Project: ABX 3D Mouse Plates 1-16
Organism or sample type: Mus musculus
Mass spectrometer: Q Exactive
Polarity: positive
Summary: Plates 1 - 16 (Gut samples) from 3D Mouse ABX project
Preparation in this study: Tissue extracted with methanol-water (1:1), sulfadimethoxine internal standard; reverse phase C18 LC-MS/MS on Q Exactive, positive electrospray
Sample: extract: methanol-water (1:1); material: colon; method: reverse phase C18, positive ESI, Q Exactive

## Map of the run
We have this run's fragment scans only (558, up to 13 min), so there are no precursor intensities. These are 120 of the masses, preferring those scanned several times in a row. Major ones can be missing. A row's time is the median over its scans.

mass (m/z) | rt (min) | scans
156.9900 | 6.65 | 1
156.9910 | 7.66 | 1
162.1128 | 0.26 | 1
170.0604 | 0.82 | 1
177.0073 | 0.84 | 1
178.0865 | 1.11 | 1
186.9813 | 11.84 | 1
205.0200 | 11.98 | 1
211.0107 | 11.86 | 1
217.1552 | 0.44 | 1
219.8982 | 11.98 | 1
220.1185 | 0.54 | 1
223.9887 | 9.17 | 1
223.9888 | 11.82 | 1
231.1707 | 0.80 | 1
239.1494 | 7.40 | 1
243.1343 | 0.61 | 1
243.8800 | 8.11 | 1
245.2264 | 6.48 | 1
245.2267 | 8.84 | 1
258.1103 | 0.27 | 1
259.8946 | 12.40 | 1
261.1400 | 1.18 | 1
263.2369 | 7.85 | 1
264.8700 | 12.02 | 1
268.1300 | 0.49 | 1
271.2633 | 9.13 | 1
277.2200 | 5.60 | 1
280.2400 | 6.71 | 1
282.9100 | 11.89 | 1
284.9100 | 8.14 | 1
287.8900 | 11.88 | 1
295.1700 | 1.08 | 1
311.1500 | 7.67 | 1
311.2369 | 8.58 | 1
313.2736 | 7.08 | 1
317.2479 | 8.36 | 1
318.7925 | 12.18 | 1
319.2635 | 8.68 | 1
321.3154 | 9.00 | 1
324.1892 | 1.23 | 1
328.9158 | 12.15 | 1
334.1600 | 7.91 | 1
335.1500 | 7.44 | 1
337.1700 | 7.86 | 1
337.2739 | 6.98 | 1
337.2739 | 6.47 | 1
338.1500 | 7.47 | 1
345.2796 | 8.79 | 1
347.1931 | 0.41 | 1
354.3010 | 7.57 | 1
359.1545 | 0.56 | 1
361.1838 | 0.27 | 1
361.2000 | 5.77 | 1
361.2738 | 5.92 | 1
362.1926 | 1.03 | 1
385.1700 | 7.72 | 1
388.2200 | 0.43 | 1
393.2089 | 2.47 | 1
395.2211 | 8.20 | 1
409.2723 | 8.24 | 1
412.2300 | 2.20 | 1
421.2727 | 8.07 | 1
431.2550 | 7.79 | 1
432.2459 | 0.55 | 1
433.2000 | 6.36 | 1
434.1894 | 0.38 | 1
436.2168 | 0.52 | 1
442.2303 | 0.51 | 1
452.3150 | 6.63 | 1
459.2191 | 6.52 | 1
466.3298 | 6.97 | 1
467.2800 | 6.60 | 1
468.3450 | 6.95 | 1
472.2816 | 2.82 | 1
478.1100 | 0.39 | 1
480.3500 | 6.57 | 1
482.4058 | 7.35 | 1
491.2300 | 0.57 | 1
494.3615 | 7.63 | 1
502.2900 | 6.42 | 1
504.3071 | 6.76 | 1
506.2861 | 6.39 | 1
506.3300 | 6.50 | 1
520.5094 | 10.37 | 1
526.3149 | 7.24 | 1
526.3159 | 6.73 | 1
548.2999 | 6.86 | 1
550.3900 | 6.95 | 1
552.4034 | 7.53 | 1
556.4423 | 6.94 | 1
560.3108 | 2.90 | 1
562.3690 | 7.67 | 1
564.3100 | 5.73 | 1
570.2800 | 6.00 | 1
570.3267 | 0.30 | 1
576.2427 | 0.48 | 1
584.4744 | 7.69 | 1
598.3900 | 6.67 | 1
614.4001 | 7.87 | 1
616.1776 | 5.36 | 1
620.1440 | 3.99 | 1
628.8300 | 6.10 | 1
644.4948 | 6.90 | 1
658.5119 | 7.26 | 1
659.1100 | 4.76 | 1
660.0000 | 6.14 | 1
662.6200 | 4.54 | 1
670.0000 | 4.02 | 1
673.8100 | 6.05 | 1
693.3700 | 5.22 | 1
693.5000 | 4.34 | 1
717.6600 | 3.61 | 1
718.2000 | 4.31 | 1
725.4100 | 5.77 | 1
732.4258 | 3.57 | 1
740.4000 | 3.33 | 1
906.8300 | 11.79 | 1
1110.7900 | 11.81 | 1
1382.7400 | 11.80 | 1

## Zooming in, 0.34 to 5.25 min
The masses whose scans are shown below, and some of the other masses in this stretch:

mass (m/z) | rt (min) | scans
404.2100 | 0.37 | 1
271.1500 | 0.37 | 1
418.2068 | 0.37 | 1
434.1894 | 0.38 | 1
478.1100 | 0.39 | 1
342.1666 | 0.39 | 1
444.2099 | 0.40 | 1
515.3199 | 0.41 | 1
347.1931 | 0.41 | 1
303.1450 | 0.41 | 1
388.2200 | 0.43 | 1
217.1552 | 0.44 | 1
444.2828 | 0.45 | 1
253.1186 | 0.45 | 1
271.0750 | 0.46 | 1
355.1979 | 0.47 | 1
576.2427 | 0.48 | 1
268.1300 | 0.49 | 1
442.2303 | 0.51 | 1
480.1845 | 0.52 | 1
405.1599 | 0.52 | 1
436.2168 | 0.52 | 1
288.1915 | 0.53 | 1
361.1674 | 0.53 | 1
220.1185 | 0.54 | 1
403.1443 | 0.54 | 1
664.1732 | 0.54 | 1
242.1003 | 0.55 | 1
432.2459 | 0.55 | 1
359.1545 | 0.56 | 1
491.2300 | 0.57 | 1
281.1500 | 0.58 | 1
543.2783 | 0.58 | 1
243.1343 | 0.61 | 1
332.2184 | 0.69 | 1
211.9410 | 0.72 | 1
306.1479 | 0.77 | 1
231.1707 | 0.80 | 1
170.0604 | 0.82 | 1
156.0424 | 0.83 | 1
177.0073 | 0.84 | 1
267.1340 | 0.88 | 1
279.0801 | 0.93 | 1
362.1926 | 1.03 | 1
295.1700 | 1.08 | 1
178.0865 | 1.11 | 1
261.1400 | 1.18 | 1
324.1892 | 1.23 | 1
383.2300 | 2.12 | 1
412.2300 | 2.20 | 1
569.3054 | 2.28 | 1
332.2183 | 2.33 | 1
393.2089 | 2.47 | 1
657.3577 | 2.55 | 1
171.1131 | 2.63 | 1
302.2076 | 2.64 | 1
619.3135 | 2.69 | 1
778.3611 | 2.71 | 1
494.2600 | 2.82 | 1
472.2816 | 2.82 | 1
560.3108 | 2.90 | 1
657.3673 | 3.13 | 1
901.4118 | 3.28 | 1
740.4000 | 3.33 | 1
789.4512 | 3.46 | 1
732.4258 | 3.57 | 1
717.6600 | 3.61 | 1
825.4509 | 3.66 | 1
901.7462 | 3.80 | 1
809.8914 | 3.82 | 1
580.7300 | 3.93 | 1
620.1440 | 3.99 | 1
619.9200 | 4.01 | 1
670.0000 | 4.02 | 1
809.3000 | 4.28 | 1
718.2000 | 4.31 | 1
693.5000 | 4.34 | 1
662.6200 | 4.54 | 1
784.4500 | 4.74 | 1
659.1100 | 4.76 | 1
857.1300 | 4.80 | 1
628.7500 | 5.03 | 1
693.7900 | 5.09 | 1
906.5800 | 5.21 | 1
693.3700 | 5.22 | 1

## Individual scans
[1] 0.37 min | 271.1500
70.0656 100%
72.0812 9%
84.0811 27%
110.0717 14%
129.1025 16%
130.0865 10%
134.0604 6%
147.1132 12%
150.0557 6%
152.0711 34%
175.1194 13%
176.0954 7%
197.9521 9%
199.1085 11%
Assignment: Fragments with one fitting formula: 152.0711 C8H10NO2+, 147.1132 C6H15N2O2+, 72.0812 C4H10N+, 70.0656 C4H8N+. Formula candidates: C9H23N2O7+ 0.22. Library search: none.

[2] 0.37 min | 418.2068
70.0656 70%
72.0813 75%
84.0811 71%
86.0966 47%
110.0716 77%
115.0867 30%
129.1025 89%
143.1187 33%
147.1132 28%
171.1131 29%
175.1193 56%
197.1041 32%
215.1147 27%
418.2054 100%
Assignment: Tentative composition C18H29N5NaO5+. Another ion of the same compound would help confirm this.
Assigned peaks:
- 70.0656 C4H8N+
- 72.0813 C4H10N+
- 84.0811 C5H10N+
- 86.0966 C5H12N+
- 110.0716 C5H8N3+
- 115.0867 C5H11N2O+
- 129.1025 C6H13N2O+
- 143.1187 C7H15N2O+
- 147.1132 C6H15N2O2+
- 171.1131 C8H15N2O2+
- 175.1193 C6H15N4O2+
- 197.1041 C8H13N4O2+
- 215.1147 C8H15N4O3+
- 418.2054 precursor

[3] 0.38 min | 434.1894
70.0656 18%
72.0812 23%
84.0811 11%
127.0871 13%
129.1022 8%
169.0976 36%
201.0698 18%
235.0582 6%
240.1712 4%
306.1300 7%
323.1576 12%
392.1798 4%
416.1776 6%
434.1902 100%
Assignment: C17H32N5O4S2+; most likely C17H31N5O4S2 as [M+H]+. No structure assigned. A better scan would help confirm this.
Assigned peaks:
- 70.0656 C4H8N+
- 72.0812 C4H10N+
- 84.0811 C5H10N+
- 127.0871 C6H11N2O+
- 129.1022 C6H13N2O+
- 169.0976 C8H13N2O2+
- 240.1712 C12H22N3O2+
- 306.1300 C12H24N3O2S2+
- 323.1576 C12H27N4O2S2+
- 392.1798 C15H30N5O3S2+ (loss of C2H2O)
- 416.1776 C17H30N5O3S2+ (loss of H2O)
- 434.1902 precursor

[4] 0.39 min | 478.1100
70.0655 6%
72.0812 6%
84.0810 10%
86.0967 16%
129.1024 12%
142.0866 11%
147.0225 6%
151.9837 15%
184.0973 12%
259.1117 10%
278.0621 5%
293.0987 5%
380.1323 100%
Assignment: Losses from the precursor: H3PO4 to 380.1323. Fragments with one fitting formula: 142.0866 C7H12NO2+, 129.1024 C6H13N2O+, 86.0967 C5H12N+, 84.0810 C5H10N+, 72.0812 C4H10N+, 70.0655 C4H8N+. No confident formula. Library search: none.

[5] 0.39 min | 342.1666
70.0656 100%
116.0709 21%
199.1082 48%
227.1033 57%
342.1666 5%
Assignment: [M+H]+ of C15H23N3O6; probably Pro-Glu-Pro, O=C(O)CCC(NC(=O)C1CCCN1)C(=O)N1CCCC1C(=O)O or a near isomer. Class: Polypeptides.
Assigned peaks:
- 70.0656 C4H8N+
- 116.0709 C5H10NO2+
- 199.1082 C9H15N2O3+
- 227.1033 C10H15N2O4+
- 342.1666 precursor

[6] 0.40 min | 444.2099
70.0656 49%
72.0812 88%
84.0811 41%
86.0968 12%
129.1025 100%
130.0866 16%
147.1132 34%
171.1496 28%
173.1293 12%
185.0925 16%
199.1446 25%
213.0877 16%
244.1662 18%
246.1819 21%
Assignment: Tentative composition C18H30N5O8+. Another ion of the same compound would help confirm this.
Assigned peaks:
- 70.0656 C4H8N+
- 72.0812 C4H10N+
- 84.0811 C5H10N+
- 86.0968 C5H12N+
- 129.1025 C6H13N2O+
- 130.0866 C6H12NO2+
- 147.1132 C6H15N2O2+
- 171.1496 C9H19N2O+
- 173.1293 C8H17N2O2+
- 185.0925 C8H13N2O3+
- 199.1446 C10H19N2O2+
- 213.0877 C9H13N2O4+
- 244.1662 C11H22N3O3+
- 246.1819 C11H24N3O3+

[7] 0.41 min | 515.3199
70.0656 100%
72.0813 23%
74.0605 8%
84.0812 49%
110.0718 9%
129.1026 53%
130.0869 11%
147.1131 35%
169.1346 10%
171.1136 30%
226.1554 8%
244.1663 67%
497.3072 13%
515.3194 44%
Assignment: Tentative composition C23H43N6O7+.
Assigned peaks:
- 70.0656 C4H8N+
- 72.0813 C4H10N+
- 74.0605 C3H8NO+
- 84.0812 C5H10N+
- 110.0718 C5H8N3+
- 129.1026 C6H13N2O+
- 130.0869 C6H12NO2+
- 147.1131 C6H15N2O2+
- 169.1346 C9H17N2O+
- 171.1136 C8H15N2O2+
- 226.1554 C11H20N3O2+
- 244.1663 C11H22N3O3+
- 497.3072 C23H41N6O6+ (loss of H2O)
- 515.3194 precursor

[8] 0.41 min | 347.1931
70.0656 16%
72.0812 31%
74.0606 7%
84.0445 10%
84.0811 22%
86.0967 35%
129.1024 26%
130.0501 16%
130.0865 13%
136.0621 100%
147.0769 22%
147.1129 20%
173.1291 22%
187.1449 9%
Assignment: Composition C14H27N4O6+; not identified further.
Assigned peaks:
- 70.0656 C4H8N+
- 72.0812 C4H10N+
- 74.0606 C3H8NO+
- 84.0445 C4H6NO+
- 84.0811 C5H10N+
- 86.0967 C5H12N+
- 129.1024 C6H13N2O+
- 130.0501 C5H8NO3+
- 130.0865 C6H12NO2+
- 147.0769 C5H11N2O3+
- 147.1129 C6H15N2O2+
- 173.1291 C8H17N2O2+
- 187.1449 C9H19N2O2+

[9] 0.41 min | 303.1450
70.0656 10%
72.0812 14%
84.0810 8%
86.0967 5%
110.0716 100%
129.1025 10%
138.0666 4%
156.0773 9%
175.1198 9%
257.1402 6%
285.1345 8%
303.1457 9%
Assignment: Tentatively Histidinyl-Phenylalanine, NC(Cc1cnc[nH]1)C(=O)NC(Cc1ccccc1)C(=O)O or a related isomer (C15H18N4O3, [M+H]+). Class: Carboxylic acids and derivatives.
Assigned peaks:
- 70.0656 C4H8N+
- 72.0812 C4H10N+
- 84.0810 C5H10N+
- 86.0967 C5H12N+
- 110.0716 C5H8N3+
- 129.1025 C6H13N2O+
- 138.0666 C6H8N3O+
- 156.0773 C6H10N3O2+
- 257.1402 C14H17N4O+ (loss of CH2O2)
- 285.1345 C15H17N4O2+ (loss of H2O)
- 303.1457 precursor
Possible structures for C15H18N4O3 [M+H]+ (probability):
- Histidinyl-Phenylalanine, NC(Cc1cnc[nH]1)C(=O)NC(Cc1ccccc1)C(=O)O 0.34
- Phe-his, NC(Cc1ccccc1)C(=O)NC(Cc1cnc[nH]1)C(=O)O 0.05
- something else 0.61

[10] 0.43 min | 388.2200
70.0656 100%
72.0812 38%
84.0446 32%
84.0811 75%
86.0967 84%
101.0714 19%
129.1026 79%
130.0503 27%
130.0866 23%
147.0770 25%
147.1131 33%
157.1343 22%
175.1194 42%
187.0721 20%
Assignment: Tentatively Leu-Gln-Gln, CC(C)CC(N)C(=O)NC(CCC(N)=O)C(=O)NC(CCC(N)=O)C(=O)O or a related isomer (C16H29N5O6, [M+H]+). A better scan would help confirm this.
Assigned peaks:
- 70.0656 C4H8N+
- 72.0812 C4H10N+
- 84.0446 C4H6NO+
- 84.0811 C5H10N+
- 86.0967 C5H12N+
- 101.0714 C4H9N2O+
- 129.1026 C6H13N2O+
- 130.0503 C5H8NO3+
- 130.0866 C6H12NO2+
- 147.0770 C5H11N2O3+
- 147.1131 C6H15N2O2+
- 157.1343 C8H17N2O+
- 175.1194 C6H15N4O2+
- 187.0721 C7H11N2O4+
Possible structures for C16H29N5O6 [M+H]+ (probability):
- Leu-Gln-Gln, CC(C)CC(N)C(=O)NC(CCC(N)=O)C(=O)NC(CCC(N)=O)C(=O)O 0.16
- something else 0.84

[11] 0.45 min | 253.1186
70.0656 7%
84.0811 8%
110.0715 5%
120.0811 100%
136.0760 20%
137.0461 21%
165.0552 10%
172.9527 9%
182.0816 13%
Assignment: Tentatively H-Phe-Ser-OH, NC(Cc1ccccc1)C(=O)NC(CO)C(=O)O or a related isomer (C12H16N2O4, [M+H]+). Class: Carboxylic acids and derivatives.
Assigned peaks:
- 70.0656 C4H8N+
- 84.0811 C5H10N+
- 120.0811 C8H10N+
- 136.0760 C8H10NO+
- 165.0552 C9H9O3+ (loss of C3H8N2O)
- 182.0816 C9H12NO3+ (loss of C3H5NO)
Possible structures for C12H16N2O4 [M+H]+ (probability):
- H-Phe-Ser-OH, NC(Cc1ccccc1)C(=O)NC(CO)C(=O)O 0.40
- CC(N)C(=O)NC(Cc1ccc(O)cc1)C(=O)O 0.07
- something else 0.53

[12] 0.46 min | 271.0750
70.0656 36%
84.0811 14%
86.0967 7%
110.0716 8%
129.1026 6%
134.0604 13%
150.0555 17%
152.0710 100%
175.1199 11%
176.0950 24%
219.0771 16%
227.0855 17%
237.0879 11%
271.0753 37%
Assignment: Tentative composition C11H15N2O4S+.
Assigned peaks:
- 70.0656 C4H8N+
- 84.0811 C5H10N+
- 86.0967 C5H12N+
- 134.0604 C8H8NO+
- 150.0555 C8H8NO2+
- 152.0710 C8H10NO2+
- 176.0950 C10H12N2O+•
- 219.0771 C11H11N2O3+
- 227.0855 C10H15N2O2S+ (loss of CO2)
- 237.0879 C11H13N2O4+ (loss of H2S)
- 271.0753 precursor
Possible structures for C11H14N2O4S [M+H]+ (probability):
- Cc1ncc(CO)c(C2NC(C(=O)O)CS2)c1O 0.33
- something else 0.67

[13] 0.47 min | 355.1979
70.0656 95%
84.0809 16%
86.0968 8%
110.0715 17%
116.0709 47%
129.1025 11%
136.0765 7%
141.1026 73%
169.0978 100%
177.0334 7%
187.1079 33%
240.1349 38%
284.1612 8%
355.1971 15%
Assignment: [M+H]+ of C16H26N4O5; probably CC(N)C(=O)N1CCCC1C(=O)NC(C)C(=O)N1CCCC1C(=O)O or a near isomer. Class: Polypeptides.
Assigned peaks:
- 70.0656 C4H8N+
- 84.0809 C5H10N+
- 86.0968 C5H12N+
- 110.0715 C5H8N3+
- 116.0709 C5H10NO2+
- 129.1025 C6H13N2O+
- 136.0765 C8H10NO+
- 141.1026 C7H13N2O+
- 169.0978 C8H13N2O2+
- 187.1079 C8H15N2O3+
- 240.1349 C11H18N3O3+
- 284.1612 C13H22N3O4+ (loss of C3H5NO)
- 355.1971 precursor

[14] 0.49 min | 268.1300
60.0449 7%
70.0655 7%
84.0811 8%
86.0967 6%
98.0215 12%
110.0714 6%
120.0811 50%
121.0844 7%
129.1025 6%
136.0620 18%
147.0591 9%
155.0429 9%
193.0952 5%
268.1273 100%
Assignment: Fragments with one fitting formula: 136.0620 C5H6N5+, 129.1025 C6H13N2O+, 120.0811 C8H10N+, 110.0714 C5H8N3+, 86.0967 C5H12N+, 84.0811 C5H10N+, 70.0655 C4H8N+, 60.0449 C2H6NO+. No confident formula. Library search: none.

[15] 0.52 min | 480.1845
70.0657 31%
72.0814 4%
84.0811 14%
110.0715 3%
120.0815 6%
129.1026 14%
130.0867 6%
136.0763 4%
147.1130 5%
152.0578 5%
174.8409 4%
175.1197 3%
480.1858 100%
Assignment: Fragments with one fitting formula: 147.1130 C6H15N2O2+, 136.0763 C8H10NO+, 130.0867 C6H12NO2+, 129.1026 C6H13N2O+, 120.0815 C8H10N+, 110.0715 C5H8N3+, 84.0811 C5H10N+, 72.0814 C4H10N+, 70.0657 C4H8N+. Formula candidates: C19H26N7O8+ 0.09. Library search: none.

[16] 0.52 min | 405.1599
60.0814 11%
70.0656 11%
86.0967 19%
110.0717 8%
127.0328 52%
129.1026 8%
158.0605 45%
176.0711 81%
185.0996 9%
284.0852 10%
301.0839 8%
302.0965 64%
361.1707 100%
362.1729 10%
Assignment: Losses from the precursor: CO2 to 361.1707. Formula candidates: C19H25N4O4S+ 0.51. The first would be C19H24N4O4S as [M+H]+. If C19H25N4O4S+: fragments: 361.1707 C18H25N4O2S+, 302.0965 C15H16N3O2S+, 284.0852 C15H14N3OS+, 185.0996 C10H17OS+, 176.0711 C10H10NO2+, 158.0605 C10H8NO+, 129.1026 C6H13N2O+, 127.0328 C5H7N2S+, 110.0717 C5H8N3+, 86.0967 C5H12N+, 70.0656 C4H8N+, 60.0814 C3H10N+. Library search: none.

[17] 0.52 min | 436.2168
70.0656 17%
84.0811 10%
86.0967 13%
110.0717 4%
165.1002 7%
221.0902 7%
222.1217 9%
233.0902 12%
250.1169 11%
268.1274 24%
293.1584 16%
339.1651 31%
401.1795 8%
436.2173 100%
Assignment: C18H31N5NaO6+; most likely C18H31N5O6 as [M+Na]+. No structure assigned. Class: Polypeptides. A better scan would help confirm this.
Assigned peaks:
- 70.0656 C4H8N+
- 84.0811 C5H10N+
- 86.0967 C5H12N+
- 110.0717 C5H8N3+
- 165.1002 C7H14N2NaO+
- 221.0902 C9H14N2NaO3+
- 222.1217 C9H17N3NaO2+
- 233.0902 C10H14N2NaO3+
- 250.1169 C10H17N3NaO3+
- 268.1274 C10H19N3NaO4+
- 293.1584 C12H22N4NaO3+
- 339.1651 C13H24N4NaO5+ (loss of C5H7NO)
- 436.2173 precursor
Possible structures for C18H31N5O6 [M+Na]+ (probability):
- CC(C)CC(N)C(=O)NC(CC(N)=O)C(=O)N1CCCC1C(=O)NC(C)C(=O)O (in silico) 0.14
- CCC(C)C(N)C(=O)NC(CC(N)=O)C(=O)N1CCCC1C(=O)NC(C)C(=O)O (in silico) 0.06
- something else 0.80

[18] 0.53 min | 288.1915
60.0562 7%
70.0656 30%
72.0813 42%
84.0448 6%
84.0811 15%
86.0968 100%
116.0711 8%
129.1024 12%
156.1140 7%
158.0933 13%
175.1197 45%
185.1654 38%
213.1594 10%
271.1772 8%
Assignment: C13H26N3O4+; most likely C13H25N3O4 as [M+H]+. No structure assigned. A better scan would help confirm this.
Assigned peaks:
- 70.0656 C4H8N+
- 72.0813 C4H10N+
- 84.0448 C4H6NO+
- 84.0811 C5H10N+
- 86.0968 C5H12N+
- 116.0711 C5H10NO2+
- 129.1024 C6H13N2O+
- 156.1140 C7H14N3O+
- 158.0933 C6H12N3O2+
- 185.1654 C10H21N2O+
- 213.1594 C11H21N2O2+ (loss of C2H5NO2)

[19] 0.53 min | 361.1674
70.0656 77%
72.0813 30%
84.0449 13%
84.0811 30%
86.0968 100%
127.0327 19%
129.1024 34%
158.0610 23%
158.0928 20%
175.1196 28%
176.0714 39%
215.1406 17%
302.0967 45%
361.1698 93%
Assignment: Fragments with one fitting formula: 158.0928 C6H12N3O2+, 129.1024 C6H13N2O+, 86.0968 C5H12N+, 84.0811 C5H10N+, 84.0449 C4H6NO+, 72.0813 C4H10N+, 70.0656 C4H8N+. No confident formula. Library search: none.

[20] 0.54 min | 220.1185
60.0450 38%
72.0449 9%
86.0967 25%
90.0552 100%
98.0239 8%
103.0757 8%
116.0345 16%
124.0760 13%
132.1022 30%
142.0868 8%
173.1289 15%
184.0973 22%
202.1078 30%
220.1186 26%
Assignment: Formula C9H17NO5, ion [M+H]+. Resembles pantothenic acid (CC(C)(CO)C(O)C(=O)NCCC(=O)O) but not peak for peak; possibly an isomer. Compound class: Organooxygen compounds.
Assigned peaks:
- 72.0449 C3H6NO+
- 86.0967 C5H12N+
- 90.0552 C3H8NO2+
- 98.0239 C4H4NO2+
- 103.0757 C5H11O2+
- 116.0345 C4H6NO3+
- 124.0760 C7H10NO+
- 142.0868 C7H12NO2+ (loss of C2H6O3)
- 184.0973 C9H14NO3+ (loss of 2 H2O)
- 202.1078 C9H16NO4+ (loss of H2O)
- 220.1186 precursor

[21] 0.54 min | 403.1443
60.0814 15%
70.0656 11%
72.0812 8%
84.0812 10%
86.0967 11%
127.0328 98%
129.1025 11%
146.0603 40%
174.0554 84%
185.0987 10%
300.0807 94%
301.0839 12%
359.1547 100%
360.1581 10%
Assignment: Losses from the precursor: CO2 to 359.1547. Formula candidates: C19H23N4O4S+ 0.69. The first would be C19H22N4O4S as [M+H]+. If C19H23N4O4S+: fragments: 359.1547 C18H23N4O2S+, 300.0807 C15H14N3O2S+, 174.0554 C10H8NO2+, 146.0603 C9H8NO+, 129.1025 C6H13N2O+, 127.0328 C5H7N2S+, 86.0967 C5H12N+, 84.0812 C5H10N+, 72.0812 C4H10N+, 70.0656 C4H8N+, 60.0814 C3H10N+. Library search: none.

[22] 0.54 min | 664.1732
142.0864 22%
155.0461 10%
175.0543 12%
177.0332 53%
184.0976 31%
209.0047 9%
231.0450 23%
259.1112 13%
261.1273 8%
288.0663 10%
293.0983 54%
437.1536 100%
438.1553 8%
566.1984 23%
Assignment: Losses from the precursor: H3PO4 to 566.1984. No confident formula. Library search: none.

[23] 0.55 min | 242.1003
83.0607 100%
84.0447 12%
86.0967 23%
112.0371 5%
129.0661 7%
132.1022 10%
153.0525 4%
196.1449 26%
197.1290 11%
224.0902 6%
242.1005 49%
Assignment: Comes out with scan 20, and the two masses fit one molecule, C9H17NO5, as [M+H]+ there and [M+Na]+ here. That would make the ion C9H17NNaO5+.

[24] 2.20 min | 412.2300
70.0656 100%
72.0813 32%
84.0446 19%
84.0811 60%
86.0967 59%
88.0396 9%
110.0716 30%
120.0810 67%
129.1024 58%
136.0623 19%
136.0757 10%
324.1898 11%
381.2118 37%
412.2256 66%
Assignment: Fragments with one fitting formula: 129.1024 C6H13N2O+, 120.0810 C8H10N+, 110.0716 C5H8N3+, 88.0396 C3H6NO2+, 86.0967 C5H12N+, 84.0811 C5H10N+, 84.0446 C4H6NO+, 72.0813 C4H10N+, 70.0656 C4H8N+. No confident formula. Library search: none.

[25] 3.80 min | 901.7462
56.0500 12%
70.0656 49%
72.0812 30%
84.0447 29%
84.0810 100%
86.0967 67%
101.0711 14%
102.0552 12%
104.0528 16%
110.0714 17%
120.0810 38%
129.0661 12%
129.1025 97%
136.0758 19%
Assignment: Fragments with one fitting formula: 129.1025 C6H13N2O+, 129.0661 C5H9N2O2+, 120.0810 C8H10N+, 110.0714 C5H8N3+, 102.0552 C4H8NO2+, 101.0711 C4H9N2O+, 86.0967 C5H12N+, 84.0810 C5H10N+, 84.0447 C4H6NO+, 72.0812 C4H10N+, 70.0656 C4H8N+, 56.0500 C3H6N+. No confident formula. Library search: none.

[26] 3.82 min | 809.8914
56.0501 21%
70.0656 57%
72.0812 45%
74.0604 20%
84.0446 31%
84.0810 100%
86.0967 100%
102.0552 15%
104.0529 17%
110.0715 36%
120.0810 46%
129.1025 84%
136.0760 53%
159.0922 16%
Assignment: Fragments with one fitting formula: 159.0922 C10H11N2+, 136.0760 C8H10NO+, 129.1025 C6H13N2O+, 120.0810 C8H10N+, 110.0715 C5H8N3+, 102.0552 C4H8NO2+, 86.0967 C5H12N+, 84.0810 C5H10N+, 84.0446 C4H6NO+, 74.0604 C3H8NO+, 72.0812 C4H10N+, 70.0656 C4H8N+, 56.0501 C3H6N+. No confident formula. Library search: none.

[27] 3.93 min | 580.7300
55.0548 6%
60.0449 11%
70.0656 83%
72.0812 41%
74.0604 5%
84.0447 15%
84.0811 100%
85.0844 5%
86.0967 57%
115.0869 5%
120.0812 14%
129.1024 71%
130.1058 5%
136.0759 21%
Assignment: Fragments with one fitting formula: 136.0759 C8H10NO+, 129.1024 C6H13N2O+, 120.0812 C8H10N+, 115.0869 C5H11N2O+, 86.0967 C5H12N+, 84.0811 C5H10N+, 84.0447 C4H6NO+, 72.0812 C4H10N+, 70.0656 C4H8N+, 60.0449 C2H6NO+, 55.0548 C4H7+. No confident formula. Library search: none.

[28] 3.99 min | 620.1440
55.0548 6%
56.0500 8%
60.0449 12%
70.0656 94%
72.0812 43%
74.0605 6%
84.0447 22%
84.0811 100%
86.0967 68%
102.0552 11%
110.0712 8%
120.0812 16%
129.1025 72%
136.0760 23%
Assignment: Fragments with one fitting formula: 136.0760 C8H10NO+, 129.1025 C6H13N2O+, 120.0812 C8H10N+, 110.0712 C5H8N3+, 102.0552 C4H8NO2+, 86.0967 C5H12N+, 84.0811 C5H10N+, 84.0447 C4H6NO+, 74.0605 C3H8NO+, 72.0812 C4H10N+, 70.0656 C4H8N+, 60.0449 C2H6NO+, 56.0500 C3H6N+, 55.0548 C4H7+. Formula candidates: C19H30N3O20+ 0.25. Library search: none.

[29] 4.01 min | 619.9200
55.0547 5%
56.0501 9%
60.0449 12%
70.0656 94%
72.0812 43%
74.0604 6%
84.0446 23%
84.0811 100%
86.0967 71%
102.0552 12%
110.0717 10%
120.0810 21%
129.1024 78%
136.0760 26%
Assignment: Fragments with one fitting formula: 136.0760 C8H10NO+, 129.1024 C6H13N2O+, 120.0810 C8H10N+, 102.0552 C4H8NO2+, 86.0967 C5H12N+, 84.0811 C5H10N+, 84.0446 C4H6NO+, 74.0604 C3H8NO+, 72.0812 C4H10N+, 70.0656 C4H8N+, 60.0449 C2H6NO+, 56.0501 C3H6N+, 55.0547 C4H7+. No confident formula. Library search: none.

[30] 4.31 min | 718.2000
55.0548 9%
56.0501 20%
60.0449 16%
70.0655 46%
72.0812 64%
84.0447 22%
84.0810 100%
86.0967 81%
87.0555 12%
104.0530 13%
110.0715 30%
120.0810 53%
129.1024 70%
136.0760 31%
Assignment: Fragments with one fitting formula: 136.0760 C8H10NO+, 129.1024 C6H13N2O+, 120.0810 C8H10N+, 110.0715 C5H8N3+, 87.0555 C3H7N2O+, 86.0967 C5H12N+, 84.0810 C5H10N+, 84.0447 C4H6NO+, 72.0812 C4H10N+, 70.0655 C4H8N+, 60.0449 C2H6NO+, 56.0501 C3H6N+, 55.0548 C4H7+. No confident formula. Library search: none.

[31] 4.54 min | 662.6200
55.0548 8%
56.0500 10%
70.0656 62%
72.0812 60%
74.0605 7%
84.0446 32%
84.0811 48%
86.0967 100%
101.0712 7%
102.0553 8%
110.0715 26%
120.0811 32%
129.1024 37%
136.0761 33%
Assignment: Fragments with one fitting formula: 136.0761 C8H10NO+, 129.1024 C6H13N2O+, 120.0811 C8H10N+, 110.0715 C5H8N3+, 102.0553 C4H8NO2+, 101.0712 C4H9N2O+, 86.0967 C5H12N+, 84.0811 C5H10N+, 84.0446 C4H6NO+, 74.0605 C3H8NO+, 72.0812 C4H10N+, 70.0656 C4H8N+, 56.0500 C3H6N+, 55.0548 C4H7+. Formula candidates: C41H80N3O3+ 0.27. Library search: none.

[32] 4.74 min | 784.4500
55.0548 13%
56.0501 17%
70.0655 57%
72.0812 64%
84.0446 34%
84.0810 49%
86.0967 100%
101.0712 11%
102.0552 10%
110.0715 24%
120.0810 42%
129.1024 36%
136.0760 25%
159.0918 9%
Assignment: Fragments with one fitting formula: 159.0918 C10H11N2+, 136.0760 C8H10NO+, 129.1024 C6H13N2O+, 120.0810 C8H10N+, 110.0715 C5H8N3+, 102.0552 C4H8NO2+, 101.0712 C4H9N2O+, 86.0967 C5H12N+, 84.0810 C5H10N+, 84.0446 C4H6NO+, 72.0812 C4H10N+, 70.0655 C4H8N+, 56.0501 C3H6N+, 55.0548 C4H7+. No confident formula. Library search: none.

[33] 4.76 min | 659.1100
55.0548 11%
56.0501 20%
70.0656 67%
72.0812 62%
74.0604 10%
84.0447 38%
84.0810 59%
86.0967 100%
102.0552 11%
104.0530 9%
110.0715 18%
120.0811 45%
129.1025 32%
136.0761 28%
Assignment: Fragments with one fitting formula: 136.0761 C8H10NO+, 129.1025 C6H13N2O+, 120.0811 C8H10N+, 110.0715 C5H8N3+, 102.0552 C4H8NO2+, 86.0967 C5H12N+, 84.0810 C5H10N+, 84.0447 C4H6NO+, 74.0604 C3H8NO+, 72.0812 C4H10N+, 70.0656 C4H8N+, 56.0501 C3H6N+, 55.0548 C4H7+. No confident formula. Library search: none.

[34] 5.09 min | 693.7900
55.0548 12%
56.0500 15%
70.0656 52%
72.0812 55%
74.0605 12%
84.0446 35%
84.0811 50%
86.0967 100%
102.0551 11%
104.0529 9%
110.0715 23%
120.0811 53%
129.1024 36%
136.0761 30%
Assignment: Fragments with one fitting formula: 136.0761 C8H10NO+, 129.1024 C6H13N2O+, 120.0811 C8H10N+, 110.0715 C5H8N3+, 102.0551 C4H8NO2+, 86.0967 C5H12N+, 84.0811 C5H10N+, 84.0446 C4H6NO+, 74.0605 C3H8NO+, 72.0812 C4H10N+, 70.0656 C4H8N+, 56.0500 C3H6N+, 55.0548 C4H7+. No confident formula. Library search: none.

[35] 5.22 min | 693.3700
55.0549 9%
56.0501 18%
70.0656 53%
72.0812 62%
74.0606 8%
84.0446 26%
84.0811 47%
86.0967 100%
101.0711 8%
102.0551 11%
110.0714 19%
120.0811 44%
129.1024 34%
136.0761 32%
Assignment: Fragments with one fitting formula: 136.0761 C8H10NO+, 120.0811 C8H10N+, 110.0714 C5H8N3+, 102.0551 C4H8NO2+, 101.0711 C4H9N2O+, 86.0967 C5H12N+, 84.0811 C5H10N+, 84.0446 C4H6NO+, 74.0606 C3H8NO+, 72.0812 C4H10N+, 70.0656 C4H8N+, 56.0501 C3H6N+, 55.0549 C4H7+. No confident formula. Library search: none.

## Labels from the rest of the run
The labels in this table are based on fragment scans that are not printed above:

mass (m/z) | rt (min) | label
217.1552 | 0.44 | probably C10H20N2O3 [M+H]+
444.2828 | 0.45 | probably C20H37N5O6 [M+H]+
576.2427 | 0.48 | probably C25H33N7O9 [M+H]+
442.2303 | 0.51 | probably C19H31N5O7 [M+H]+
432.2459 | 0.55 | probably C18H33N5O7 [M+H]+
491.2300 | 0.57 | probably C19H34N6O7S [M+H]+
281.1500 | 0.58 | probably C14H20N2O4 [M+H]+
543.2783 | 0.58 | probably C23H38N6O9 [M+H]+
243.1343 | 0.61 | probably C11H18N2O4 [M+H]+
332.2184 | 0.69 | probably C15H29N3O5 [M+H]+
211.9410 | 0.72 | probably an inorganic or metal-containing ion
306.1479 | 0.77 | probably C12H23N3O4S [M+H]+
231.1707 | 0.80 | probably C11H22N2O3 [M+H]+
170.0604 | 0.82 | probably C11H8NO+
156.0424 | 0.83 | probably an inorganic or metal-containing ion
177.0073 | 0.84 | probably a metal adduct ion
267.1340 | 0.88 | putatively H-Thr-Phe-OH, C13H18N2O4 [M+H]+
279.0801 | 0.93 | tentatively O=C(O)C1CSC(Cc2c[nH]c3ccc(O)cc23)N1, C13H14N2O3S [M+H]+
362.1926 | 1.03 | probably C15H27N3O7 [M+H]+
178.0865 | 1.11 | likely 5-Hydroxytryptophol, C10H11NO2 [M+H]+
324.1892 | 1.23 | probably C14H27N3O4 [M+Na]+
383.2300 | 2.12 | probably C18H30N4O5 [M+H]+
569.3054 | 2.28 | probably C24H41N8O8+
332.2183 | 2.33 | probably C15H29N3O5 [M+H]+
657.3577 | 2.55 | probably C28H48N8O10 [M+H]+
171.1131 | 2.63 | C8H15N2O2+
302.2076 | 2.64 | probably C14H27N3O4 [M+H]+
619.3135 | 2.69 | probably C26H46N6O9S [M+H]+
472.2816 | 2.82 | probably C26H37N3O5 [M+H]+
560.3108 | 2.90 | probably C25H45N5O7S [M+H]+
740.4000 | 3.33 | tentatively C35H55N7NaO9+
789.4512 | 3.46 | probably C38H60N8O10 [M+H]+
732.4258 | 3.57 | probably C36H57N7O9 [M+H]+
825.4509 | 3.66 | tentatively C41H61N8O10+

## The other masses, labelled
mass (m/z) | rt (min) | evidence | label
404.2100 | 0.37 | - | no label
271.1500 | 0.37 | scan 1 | no label
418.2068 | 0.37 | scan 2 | tentatively C18H29N5NaO5+
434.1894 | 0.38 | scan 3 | probably C17H31N5O4S2 [M+H]+
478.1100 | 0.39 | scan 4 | no label
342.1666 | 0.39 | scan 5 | likely Pro-Glu-Pro or an isomer, C15H23N3O6 [M+H]+
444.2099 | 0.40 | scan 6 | tentatively C18H30N5O8+
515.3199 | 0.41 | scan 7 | tentatively C23H43N6O7+
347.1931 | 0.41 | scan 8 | C14H27N4O6+
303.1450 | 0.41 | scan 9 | tentatively Histidinyl-Phenylalanine or an isomer, C15H18N4O3 [M+H]+
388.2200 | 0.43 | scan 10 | tentatively Leu-Gln-Gln or an isomer, C16H29N5O6 [M+H]+
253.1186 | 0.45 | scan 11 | tentatively H-Phe-Ser-OH or an isomer, C12H16N2O4 [M+H]+
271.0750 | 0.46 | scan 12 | tentatively C11H15N2O4S+
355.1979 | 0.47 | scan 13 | likely CC(N)C(=O)N1CCCC1C(=O)NC(C)C(=O)N1CCCC1C(=O)O or an isomer, C16H26N4O5 [M+H]+
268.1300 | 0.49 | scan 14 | no label
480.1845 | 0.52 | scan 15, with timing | probably [M+K]+ of the molecule that gives 442.2303 (C19H31N5O7)
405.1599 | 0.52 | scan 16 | no label
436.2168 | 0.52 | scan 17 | probably C18H31N5O6 [M+Na]+
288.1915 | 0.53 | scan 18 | probably C13H25N3O4 [M+H]+
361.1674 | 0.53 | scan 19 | no label
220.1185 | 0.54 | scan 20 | tentatively pantothenic acid or an isomer, C9H17NO5 [M+H]+
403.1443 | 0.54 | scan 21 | no label
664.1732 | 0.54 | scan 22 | no label
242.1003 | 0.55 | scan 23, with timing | probably [M+Na]+ of the molecule that gives 220.1185 (tentatively pantothenic acid or an isomer)
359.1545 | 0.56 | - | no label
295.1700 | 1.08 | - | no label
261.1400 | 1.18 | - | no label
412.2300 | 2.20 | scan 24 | no label
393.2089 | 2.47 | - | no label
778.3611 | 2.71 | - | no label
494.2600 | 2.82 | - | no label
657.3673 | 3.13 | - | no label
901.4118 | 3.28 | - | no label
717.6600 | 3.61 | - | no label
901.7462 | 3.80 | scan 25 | no label
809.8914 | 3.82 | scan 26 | no label
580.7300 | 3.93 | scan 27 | no label
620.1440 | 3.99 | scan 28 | no label
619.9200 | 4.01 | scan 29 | no label
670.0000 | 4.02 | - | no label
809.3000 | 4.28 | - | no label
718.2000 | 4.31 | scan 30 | no label
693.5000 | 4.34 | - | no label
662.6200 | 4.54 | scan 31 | no label
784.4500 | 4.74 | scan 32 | no label
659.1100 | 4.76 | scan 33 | no label
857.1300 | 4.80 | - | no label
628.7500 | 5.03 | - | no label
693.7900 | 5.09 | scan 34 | no label
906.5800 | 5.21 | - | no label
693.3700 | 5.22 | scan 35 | no label

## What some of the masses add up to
- At 0.51 min, 2 masses probably come from one molecule, C19H31N5O7: 442.2303 [M+H]+ and 480.1845 [M+K]+.
- At 0.54 min, 2 masses probably come from one molecule, tentatively pantothenic acid or an isomer (C9H17NO5): 220.1185 [M+H]+ and 242.1003 [M+Na]+.